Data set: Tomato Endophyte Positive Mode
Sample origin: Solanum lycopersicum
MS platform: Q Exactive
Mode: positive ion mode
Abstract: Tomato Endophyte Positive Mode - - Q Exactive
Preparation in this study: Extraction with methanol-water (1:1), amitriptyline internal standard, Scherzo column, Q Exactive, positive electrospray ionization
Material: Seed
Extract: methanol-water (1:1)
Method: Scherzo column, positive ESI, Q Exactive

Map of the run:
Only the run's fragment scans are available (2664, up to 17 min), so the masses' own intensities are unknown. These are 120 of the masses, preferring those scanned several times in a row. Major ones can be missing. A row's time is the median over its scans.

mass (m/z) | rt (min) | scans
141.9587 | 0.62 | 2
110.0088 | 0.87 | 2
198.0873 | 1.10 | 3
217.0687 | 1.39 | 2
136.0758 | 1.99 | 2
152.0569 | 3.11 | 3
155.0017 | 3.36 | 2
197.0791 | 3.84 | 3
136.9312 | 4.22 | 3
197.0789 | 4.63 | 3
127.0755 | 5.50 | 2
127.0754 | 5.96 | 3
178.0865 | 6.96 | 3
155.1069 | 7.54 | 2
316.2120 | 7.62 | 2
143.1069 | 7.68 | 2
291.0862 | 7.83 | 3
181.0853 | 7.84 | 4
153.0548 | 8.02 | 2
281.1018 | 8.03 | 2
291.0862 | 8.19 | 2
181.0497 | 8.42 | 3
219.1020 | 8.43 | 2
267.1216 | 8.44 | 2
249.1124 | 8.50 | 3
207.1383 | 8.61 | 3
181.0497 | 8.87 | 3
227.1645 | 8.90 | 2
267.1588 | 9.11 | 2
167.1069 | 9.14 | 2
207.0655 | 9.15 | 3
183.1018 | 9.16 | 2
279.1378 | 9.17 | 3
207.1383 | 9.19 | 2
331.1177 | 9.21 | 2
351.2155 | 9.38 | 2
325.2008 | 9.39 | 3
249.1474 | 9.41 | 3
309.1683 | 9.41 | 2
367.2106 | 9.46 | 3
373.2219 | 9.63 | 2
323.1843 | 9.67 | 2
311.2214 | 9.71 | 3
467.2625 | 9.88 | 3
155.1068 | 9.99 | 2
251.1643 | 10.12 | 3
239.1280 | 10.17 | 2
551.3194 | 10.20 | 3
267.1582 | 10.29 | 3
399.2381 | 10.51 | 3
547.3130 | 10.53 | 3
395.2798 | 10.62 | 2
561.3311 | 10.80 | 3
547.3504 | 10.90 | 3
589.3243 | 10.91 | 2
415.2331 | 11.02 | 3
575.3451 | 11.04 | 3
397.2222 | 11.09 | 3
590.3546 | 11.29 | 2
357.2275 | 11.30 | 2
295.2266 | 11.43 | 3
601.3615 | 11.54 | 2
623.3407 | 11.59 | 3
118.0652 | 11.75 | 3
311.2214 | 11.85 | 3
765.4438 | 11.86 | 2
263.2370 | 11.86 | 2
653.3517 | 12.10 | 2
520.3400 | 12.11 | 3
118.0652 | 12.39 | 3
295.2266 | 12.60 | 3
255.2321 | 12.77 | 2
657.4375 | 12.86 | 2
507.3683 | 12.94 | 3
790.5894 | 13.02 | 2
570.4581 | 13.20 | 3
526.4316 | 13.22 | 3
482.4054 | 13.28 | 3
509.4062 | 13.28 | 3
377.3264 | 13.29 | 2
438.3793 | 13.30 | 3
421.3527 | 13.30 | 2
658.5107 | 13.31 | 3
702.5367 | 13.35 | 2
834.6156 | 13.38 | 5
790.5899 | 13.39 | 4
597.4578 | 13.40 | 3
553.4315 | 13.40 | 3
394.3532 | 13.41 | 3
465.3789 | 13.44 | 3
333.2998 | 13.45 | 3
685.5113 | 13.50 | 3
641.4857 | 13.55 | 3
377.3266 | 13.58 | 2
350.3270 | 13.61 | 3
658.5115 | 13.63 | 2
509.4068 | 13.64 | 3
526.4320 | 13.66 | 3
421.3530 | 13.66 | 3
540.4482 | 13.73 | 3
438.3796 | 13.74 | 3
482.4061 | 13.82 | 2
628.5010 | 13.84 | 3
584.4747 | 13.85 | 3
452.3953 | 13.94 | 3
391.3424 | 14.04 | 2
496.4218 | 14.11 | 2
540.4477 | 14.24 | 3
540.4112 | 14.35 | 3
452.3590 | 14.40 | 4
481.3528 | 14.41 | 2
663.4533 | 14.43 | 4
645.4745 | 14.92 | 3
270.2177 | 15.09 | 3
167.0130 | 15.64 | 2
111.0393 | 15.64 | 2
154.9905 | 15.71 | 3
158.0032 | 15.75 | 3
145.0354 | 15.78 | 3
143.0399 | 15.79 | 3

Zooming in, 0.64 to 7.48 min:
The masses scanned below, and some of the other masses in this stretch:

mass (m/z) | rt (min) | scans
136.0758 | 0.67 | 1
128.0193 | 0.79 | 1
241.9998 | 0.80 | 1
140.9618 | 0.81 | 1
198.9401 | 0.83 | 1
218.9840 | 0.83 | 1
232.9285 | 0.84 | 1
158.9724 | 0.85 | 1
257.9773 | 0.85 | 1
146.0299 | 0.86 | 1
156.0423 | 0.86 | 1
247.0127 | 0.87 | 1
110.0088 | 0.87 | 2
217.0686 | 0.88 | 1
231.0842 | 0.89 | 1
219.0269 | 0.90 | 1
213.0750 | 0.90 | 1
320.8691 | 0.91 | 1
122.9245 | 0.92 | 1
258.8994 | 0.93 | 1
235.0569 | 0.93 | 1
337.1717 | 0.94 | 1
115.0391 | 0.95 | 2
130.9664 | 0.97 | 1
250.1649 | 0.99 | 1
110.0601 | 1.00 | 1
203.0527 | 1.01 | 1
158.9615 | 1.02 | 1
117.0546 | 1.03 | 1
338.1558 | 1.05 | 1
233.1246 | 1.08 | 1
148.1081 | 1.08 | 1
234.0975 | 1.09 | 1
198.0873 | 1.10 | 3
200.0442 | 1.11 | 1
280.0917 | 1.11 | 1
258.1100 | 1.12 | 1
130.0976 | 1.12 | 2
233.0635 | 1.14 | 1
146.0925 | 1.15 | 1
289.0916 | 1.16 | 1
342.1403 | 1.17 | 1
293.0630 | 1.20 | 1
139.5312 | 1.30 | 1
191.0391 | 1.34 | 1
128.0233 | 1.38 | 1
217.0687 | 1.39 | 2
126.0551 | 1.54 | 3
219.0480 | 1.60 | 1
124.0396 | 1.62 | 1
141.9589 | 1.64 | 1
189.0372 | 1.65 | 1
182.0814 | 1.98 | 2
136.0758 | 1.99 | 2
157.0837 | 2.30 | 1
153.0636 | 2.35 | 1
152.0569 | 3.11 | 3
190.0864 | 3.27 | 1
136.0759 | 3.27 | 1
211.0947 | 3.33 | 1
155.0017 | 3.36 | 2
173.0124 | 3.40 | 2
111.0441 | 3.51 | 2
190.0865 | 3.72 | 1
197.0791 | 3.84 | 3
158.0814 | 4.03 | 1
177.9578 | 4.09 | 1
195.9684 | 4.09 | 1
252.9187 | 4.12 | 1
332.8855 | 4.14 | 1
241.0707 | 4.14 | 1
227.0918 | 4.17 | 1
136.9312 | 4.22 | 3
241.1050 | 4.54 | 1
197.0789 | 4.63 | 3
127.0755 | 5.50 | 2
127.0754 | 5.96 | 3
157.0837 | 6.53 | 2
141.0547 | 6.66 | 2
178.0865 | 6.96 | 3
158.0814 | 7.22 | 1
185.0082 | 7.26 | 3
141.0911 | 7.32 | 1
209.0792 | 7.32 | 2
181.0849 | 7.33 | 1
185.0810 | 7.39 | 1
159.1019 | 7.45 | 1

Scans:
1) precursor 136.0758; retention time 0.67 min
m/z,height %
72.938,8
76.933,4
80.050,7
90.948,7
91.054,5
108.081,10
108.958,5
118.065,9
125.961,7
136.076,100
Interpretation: The ion is C8H10NO+.

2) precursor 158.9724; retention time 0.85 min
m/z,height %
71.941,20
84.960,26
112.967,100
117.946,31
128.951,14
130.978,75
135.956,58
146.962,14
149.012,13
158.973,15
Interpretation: Reads as inorganic or metal-containing ion. Estimated probability 0.80.

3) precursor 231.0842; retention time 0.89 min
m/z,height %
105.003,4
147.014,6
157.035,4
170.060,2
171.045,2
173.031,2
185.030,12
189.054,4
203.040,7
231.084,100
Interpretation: No confident formula. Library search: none.

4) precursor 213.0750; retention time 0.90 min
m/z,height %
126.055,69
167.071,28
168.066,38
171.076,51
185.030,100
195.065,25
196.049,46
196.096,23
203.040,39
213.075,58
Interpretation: Ion formula probably C9H10N4NaO+. A better scan would help confirm this.

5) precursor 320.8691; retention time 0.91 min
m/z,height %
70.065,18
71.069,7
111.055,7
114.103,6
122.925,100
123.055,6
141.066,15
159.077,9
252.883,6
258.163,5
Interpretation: By mass alone: 114.103 C5H12N3+, 111.055 C5H7N2O+, 70.065 C4H8N+. Often a marker: 70.065 (proline immonium); isomers are possible. No confident formula. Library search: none.

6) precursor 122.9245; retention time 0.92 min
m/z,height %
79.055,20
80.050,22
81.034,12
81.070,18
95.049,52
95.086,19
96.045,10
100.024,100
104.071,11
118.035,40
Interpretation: No confident formula. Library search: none.

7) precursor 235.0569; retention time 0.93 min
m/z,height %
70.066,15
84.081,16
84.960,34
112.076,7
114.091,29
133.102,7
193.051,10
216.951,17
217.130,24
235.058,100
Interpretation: No confident formula. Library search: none.

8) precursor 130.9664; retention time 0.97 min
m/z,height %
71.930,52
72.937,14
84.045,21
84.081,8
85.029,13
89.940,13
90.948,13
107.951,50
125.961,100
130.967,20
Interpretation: Reads as inorganic or metal-containing ion. Estimated probability 0.80.

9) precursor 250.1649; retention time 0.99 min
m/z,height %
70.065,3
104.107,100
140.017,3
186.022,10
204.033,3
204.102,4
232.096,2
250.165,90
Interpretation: Neutral losses: C6H10O4 to 104.107. By mass alone: 104.107 C5H14NO+. Often a marker: 104.107 (choline); isomers are possible. Candidate ion formulas, none certain: C11H24NO5+ 0.55. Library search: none.

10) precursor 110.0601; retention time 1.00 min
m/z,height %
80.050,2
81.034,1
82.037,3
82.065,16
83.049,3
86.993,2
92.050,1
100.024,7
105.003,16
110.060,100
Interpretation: The ion is C6H8NO+.

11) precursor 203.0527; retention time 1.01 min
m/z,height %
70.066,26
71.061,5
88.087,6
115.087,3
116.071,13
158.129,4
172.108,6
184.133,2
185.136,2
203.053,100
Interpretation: By mass alone: 71.061 C3H7N2+. No confident formula. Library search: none.

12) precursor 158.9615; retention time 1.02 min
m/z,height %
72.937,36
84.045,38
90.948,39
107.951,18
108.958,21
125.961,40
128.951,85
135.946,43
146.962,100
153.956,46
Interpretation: Reads as salt cluster ion. Estimated probability 0.80.

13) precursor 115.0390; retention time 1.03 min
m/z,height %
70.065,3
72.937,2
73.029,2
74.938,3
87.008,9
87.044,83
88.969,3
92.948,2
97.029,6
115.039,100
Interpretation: Ion C5H7O3+, likely [M+H]+ of C5H6O3; structure open. Estimated probability 0.89.
Candidates for C5H6O3 [M+H]+, with the chance of each: 10% 2,3-dihydro-1,4-dioxepin-5-one, O=C1C=COCCO1 | 3% 2H-pyran-4,5-diol, OC1=CCOC=C1O | 87% not listed
Peaks: 115.039: C5H7O3+ precursor | 97.029: C5H5O2+ (loss of H2O) | 87.044: C4H7O2+ (loss of CO) | 87.008: C3H3O3+ (loss of C2H4)

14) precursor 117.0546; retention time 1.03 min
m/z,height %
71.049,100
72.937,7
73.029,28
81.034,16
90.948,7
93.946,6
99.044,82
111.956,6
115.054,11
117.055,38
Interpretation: Ion C5H9O3+, likely [M+H]+ of C5H8O3; structure open. Estimated probability 0.73.
Peaks: 117.055: C5H9O3+ precursor | 99.044: C5H7O2+ (loss of H2O) | 81.034: C5H5O+ (loss of 2 H2O) | 73.029: C3H5O2+ (loss of C2H4O) | 71.049: C4H7O+ (loss of CH2O2)

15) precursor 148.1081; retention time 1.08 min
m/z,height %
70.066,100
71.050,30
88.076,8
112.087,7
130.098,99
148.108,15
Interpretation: [M+H]+ of C5H13N3O2, probably 2-(4,4-dihydroxybutyl)guanidine, NC(N)=NCCCC(O)O. Estimated probability 0.72. Likely class: Organonitrogen compounds.
Candidates for C5H13N3O2 [M+H]+, with the chance of each: 72% 2-(4,4-dihydroxybutyl)guanidine, NC(N)=NCCCC(O)O | 28% not listed
Peaks: 148.108: C5H14N3O2+ precursor | 130.098: C5H12N3O+ (loss of H2O) | 112.087: C5H10N3+ (loss of 2 H2O) | 88.076: C4H10NO+ (loss of CH4N2O) | 71.050: C4H7O+ (loss of CH7N3O) | 70.066: C4H8N+ (loss of CH6N2O2)

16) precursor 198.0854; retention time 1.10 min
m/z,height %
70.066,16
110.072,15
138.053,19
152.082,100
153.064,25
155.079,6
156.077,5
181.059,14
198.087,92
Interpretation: Neutral losses: NH3 to 181.059, CH3NO to 153.064. By mass alone: 156.077 C6H10N3O2+, 70.066 C4H8N+. Often a marker: 70.066 (proline immonium); isomers are possible. No confident formula. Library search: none.

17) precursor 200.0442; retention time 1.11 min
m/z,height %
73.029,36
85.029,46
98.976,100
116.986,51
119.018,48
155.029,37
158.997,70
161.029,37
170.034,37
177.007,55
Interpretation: Reads as calcium adduct ion (CaC4H13N2O3Na+). Estimated probability 0.63.

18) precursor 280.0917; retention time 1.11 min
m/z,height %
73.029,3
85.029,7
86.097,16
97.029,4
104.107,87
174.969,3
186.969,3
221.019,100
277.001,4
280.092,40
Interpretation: Best structure, with high confidence: Glycero-3-phosphocholine, C[N+](C)(C)CCOP(=O)([O-])OCC(O)CO (C8H20NO6P, [M+Na]+). Estimated probability 0.97.
Candidates for C8H20NO6P [M+Na]+, with the chance of each: 97% Glycero-3-phosphocholine, C[N+](C)(C)CCOP(=O)([O-])OCC(O)CO | 3% not listed
Peaks: 280.092: C8H20NNaO6P+ precursor | 221.019: C5H11NaO6P+ (*CCOP(=O)([O-])OCC(O)CO) | 104.107: C5H14NO+ choline | 97.029: C5H5O2+ | 86.097: C5H12N+ (loss of C3H8NaO6P) | 85.029: C4H5O2+

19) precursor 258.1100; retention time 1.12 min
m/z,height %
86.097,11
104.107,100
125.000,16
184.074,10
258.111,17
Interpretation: Comes out with scan 18, and the two masses fit one molecule, C8H20NO6P, as [M+Na]+ there and [M+H]+ here. Going by this scan only: Candidate ion formulas, none certain: C8H21NO6P+ 0.70; C10H21KNO4+ 0.11; C13H17NNaO3+ 0.08. If C8H21NO6P+: fragment formulas: 184.074 C5H15NO4P+, 125.000 C2H6O4P+, 104.107 C5H14NO+, 86.097 C5H12N+. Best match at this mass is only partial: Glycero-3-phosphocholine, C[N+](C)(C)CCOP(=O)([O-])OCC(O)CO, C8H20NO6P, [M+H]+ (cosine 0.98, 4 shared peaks).

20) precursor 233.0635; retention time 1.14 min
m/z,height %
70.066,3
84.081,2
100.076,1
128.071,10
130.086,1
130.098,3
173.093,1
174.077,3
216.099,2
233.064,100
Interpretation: By mass alone: 128.071 C6H10NO2+, 70.066 C4H8N+. Often a marker: 70.066 (proline immonium); isomers are possible. No confident formula. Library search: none.

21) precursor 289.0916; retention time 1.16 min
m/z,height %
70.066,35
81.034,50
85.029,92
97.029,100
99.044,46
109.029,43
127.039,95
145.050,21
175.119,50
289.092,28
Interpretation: Neutral losses: C6H10O5 to 127.039, C6H12O6 to 109.029. By mass alone: 145.050 C6H9O4+, 127.039 C6H7O3+, 109.029 C6H5O2+, 99.044 C5H7O2+, 97.029 C5H5O2+, 85.029 C4H5O2+, 81.034 C5H5O+, 70.066 C4H8N+. Often a marker: 70.066 (proline immonium); isomers are possible. No confident formula. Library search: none.

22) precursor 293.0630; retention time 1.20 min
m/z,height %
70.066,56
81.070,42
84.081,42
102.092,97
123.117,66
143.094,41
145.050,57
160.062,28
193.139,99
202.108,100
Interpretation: By mass alone: 160.062 C7H6N5+, 145.050 C6H9O4+, 102.092 C5H12NO+, 84.081 C5H10N+, 81.070 C6H9+, 70.066 C4H8N+. Often a marker: 84.081 (lysine or pipecolate immonium), 70.066 (proline immonium); isomers are possible. No confident formula. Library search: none.

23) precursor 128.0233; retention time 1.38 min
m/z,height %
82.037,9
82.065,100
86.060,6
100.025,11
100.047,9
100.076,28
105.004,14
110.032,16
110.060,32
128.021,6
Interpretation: No confident formula. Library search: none.

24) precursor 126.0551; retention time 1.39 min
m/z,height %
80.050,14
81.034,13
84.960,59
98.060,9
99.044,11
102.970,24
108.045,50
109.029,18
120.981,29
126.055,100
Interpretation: Ion C6H8NO2+, likely [M+H]+ of C6H7NO2; structure open. Estimated probability 0.71.
Candidates for C6H7NO2 [M+H]+, with the chance of each: 19% 4-Aminocatechol, Nc1ccc(O)c(O)c1 | 5% aminohydroquinone, Nc1cc(O)ccc1O | 76% not listed
Peaks: 126.055: C6H8NO2+ precursor | 109.029: C6H5O2+ (loss of NH3) | 108.045: C6H6NO+ (loss of H2O) | 99.044: C5H7O2+ (loss of HCN) | 98.060: C5H8NO+ (loss of CO) | 81.034: C5H5O+ (loss of CH3NO) | 80.050: C5H6N+ (loss of CH2O2)

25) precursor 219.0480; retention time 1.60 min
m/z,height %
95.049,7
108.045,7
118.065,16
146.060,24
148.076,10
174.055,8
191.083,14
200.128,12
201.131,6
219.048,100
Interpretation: By mass alone: 95.049 C6H7O+. No confident formula. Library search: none.

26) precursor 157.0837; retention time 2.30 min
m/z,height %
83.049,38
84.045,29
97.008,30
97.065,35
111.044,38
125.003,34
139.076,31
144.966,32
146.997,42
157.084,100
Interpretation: Ion formula probably C6H14NaO3+. The call may need more than this one scan.

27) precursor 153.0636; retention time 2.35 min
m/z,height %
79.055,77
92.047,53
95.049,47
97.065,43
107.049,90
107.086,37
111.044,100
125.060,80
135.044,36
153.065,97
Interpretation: No confident formula. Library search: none.

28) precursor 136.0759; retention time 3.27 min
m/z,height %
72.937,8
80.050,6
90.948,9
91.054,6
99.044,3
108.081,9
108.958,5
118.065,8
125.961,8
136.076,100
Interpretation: The ion is C8H10NO+. Estimated probability 0.99.
Peaks: 136.076: C8H10NO+ precursor | 118.065: C8H8N+ (loss of H2O) | 108.081: C7H10N+ (loss of CO) | 91.054: C7H7+ (loss of CH3NO) | 80.050: C5H6N+ (loss of C3H4O)

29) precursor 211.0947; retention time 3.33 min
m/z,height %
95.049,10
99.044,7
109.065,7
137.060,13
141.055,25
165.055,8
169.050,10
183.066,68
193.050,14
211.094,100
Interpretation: Ion formula probably C9H16NaO4+. The call may need more than this one scan.

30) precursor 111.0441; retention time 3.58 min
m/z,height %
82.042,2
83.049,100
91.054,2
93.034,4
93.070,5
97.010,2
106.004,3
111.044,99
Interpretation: Ion C6H7O2+, likely [M+H]+ of C6H6O2; structure open. Estimated probability 0.82.
Candidates for C6H6O2 [M+H]+, with the chance of each: 9% Hydroquinone, Oc1ccc(O)cc1 | 6% Resorcinol, Oc1cccc(O)c1 | 6% Catechol, Oc1ccccc1O | 4% 5-Methylfurfural, Cc1ccc(C=O)o1 | 75% not listed
Peaks: 111.044: C6H7O2+ precursor | 83.049: C5H7O+ (loss of CO)

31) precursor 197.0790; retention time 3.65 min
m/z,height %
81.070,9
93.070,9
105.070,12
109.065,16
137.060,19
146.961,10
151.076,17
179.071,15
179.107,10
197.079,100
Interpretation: Ion formula probably C8H14NaO4+. A better scan would help confirm this.

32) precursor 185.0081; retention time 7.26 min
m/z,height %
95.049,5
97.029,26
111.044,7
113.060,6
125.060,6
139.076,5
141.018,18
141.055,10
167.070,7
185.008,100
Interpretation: [M+H]+ of C7H4O6, probably Chelidonic acid, O=C(O)c1cc(=O)cc(C(=O)O)o1.

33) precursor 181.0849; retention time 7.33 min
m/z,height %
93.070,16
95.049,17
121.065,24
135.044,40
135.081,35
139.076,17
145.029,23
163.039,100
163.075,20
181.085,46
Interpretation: Neutral losses: H2O to 163.075, CH2O2 to 135.081, C2H6O to 135.044, C2H4O2 to 121.065. By mass alone: 135.081 C9H11O+, 121.065 C8H9O+, 95.049 C6H7O+, 93.070 C7H9+. No confident formula. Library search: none.

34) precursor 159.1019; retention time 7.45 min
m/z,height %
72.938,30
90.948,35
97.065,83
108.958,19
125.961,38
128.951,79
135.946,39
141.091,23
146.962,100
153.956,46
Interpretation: Ion C8H15O3+, likely [M+H]+ of C8H14O3; structure open. Some main peaks are unassigned, so the spectrum may be mixed.

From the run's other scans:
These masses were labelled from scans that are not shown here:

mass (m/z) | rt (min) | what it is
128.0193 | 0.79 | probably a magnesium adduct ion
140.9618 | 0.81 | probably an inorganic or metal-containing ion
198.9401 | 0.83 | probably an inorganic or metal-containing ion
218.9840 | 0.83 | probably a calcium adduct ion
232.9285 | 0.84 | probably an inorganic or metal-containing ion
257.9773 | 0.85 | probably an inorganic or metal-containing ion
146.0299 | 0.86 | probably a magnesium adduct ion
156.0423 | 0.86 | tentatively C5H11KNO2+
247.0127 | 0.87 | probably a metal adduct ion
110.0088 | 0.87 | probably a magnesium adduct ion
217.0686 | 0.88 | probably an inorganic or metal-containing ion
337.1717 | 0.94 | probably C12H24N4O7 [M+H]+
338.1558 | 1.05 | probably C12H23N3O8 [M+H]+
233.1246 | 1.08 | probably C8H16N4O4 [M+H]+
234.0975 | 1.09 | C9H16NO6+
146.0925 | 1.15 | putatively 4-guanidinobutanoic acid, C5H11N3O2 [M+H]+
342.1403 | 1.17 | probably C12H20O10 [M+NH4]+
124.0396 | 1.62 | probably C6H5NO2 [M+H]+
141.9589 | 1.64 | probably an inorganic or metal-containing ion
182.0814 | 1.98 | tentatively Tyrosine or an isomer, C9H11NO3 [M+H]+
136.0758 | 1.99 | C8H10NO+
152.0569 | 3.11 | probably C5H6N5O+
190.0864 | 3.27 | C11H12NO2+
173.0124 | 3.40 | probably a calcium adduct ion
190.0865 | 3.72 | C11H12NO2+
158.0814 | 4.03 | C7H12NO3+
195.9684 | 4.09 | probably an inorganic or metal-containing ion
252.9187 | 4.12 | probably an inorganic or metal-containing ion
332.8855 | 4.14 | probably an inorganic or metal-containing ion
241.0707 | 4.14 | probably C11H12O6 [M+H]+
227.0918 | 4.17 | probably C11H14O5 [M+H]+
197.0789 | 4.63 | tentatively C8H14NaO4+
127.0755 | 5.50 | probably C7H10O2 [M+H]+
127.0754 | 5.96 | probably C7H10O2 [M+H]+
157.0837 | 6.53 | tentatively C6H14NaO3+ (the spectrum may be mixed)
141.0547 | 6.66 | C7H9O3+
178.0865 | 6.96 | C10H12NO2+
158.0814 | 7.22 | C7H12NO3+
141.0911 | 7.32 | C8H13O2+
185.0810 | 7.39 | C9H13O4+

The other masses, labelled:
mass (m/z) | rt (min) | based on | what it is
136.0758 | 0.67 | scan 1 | probably C8H10NO+
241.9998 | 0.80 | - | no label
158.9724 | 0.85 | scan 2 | probably an inorganic or metal-containing ion
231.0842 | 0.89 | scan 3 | no label
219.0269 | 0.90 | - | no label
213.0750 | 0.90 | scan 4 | tentatively C9H10N4NaO+
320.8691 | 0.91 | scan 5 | no label
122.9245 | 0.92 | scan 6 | no label
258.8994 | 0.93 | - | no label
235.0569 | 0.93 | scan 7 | no label
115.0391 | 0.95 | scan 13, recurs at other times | probably C5H6O3 [M+H]+ (perhaps background, or a peak's tail)
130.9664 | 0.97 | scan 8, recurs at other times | probably an inorganic or metal-containing ion (perhaps background, or a peak's tail)
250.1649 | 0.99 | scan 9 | no label
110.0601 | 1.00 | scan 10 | probably C6H8NO+
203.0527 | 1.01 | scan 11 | no label
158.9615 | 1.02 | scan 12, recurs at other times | probably a salt cluster ion (perhaps background, or a peak's tail)
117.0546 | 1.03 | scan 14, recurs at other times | probably C5H8O3 [M+H]+ (perhaps background, or a peak's tail)
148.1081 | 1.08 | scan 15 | likely 2-(4,4-dihydroxybutyl)guanidine, C5H13N3O2 [M+H]+
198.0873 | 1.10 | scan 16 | no label
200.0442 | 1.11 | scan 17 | probably a calcium adduct ion
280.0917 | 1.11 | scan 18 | Glycero-3-phosphocholine, C8H20NO6P [M+Na]+
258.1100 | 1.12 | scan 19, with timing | probably [M+H]+ of the molecule that gives 280.0917 (Glycero-3-phosphocholine)
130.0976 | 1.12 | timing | probably [M+H-H2O]+ of the molecule that gives 148.1081 (likely 2-(4,4-dihydroxybutyl)guanidine)
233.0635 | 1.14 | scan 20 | no label
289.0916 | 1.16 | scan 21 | no label
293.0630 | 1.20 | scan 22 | no label
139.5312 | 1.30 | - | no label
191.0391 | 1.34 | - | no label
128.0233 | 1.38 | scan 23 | no label
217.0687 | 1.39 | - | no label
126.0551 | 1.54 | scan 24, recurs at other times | probably C6H7NO2 [M+H]+ (perhaps background, or a peak's tail)
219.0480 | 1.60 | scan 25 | no label
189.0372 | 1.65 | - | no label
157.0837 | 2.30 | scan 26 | tentatively C6H14NaO3+
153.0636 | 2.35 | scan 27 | no label
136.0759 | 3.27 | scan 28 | C8H10NO+
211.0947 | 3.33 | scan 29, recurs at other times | tentatively C9H16NaO4+ (perhaps background, or a peak's tail)
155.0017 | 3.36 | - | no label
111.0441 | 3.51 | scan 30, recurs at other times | probably C6H6O2 [M+H]+ (perhaps background, or a peak's tail)
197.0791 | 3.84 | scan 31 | tentatively C8H14NaO4+
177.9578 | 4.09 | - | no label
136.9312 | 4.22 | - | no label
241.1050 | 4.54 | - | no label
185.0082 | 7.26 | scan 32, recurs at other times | likely Chelidonic acid, C7H4O6 [M+H]+ (perhaps background, or a peak's tail)
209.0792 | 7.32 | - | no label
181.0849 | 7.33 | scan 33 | no label
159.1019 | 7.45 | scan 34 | probably C8H14O3 [M+H]+ (the spectrum may be mixed)

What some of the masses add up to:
- At 1.08 min, 2 masses probably come from one molecule, likely 2-(4,4-dihydroxybutyl)guanidine (C5H13N3O2): 148.1081 [M+H]+ and 130.0976 [M+H-H2O]+.
- At 1.11 min, 2 masses probably come from one molecule, Glycero-3-phosphocholine (C8H20NO6P): 280.0917 [M+Na]+ and 258.1100 [M+H]+.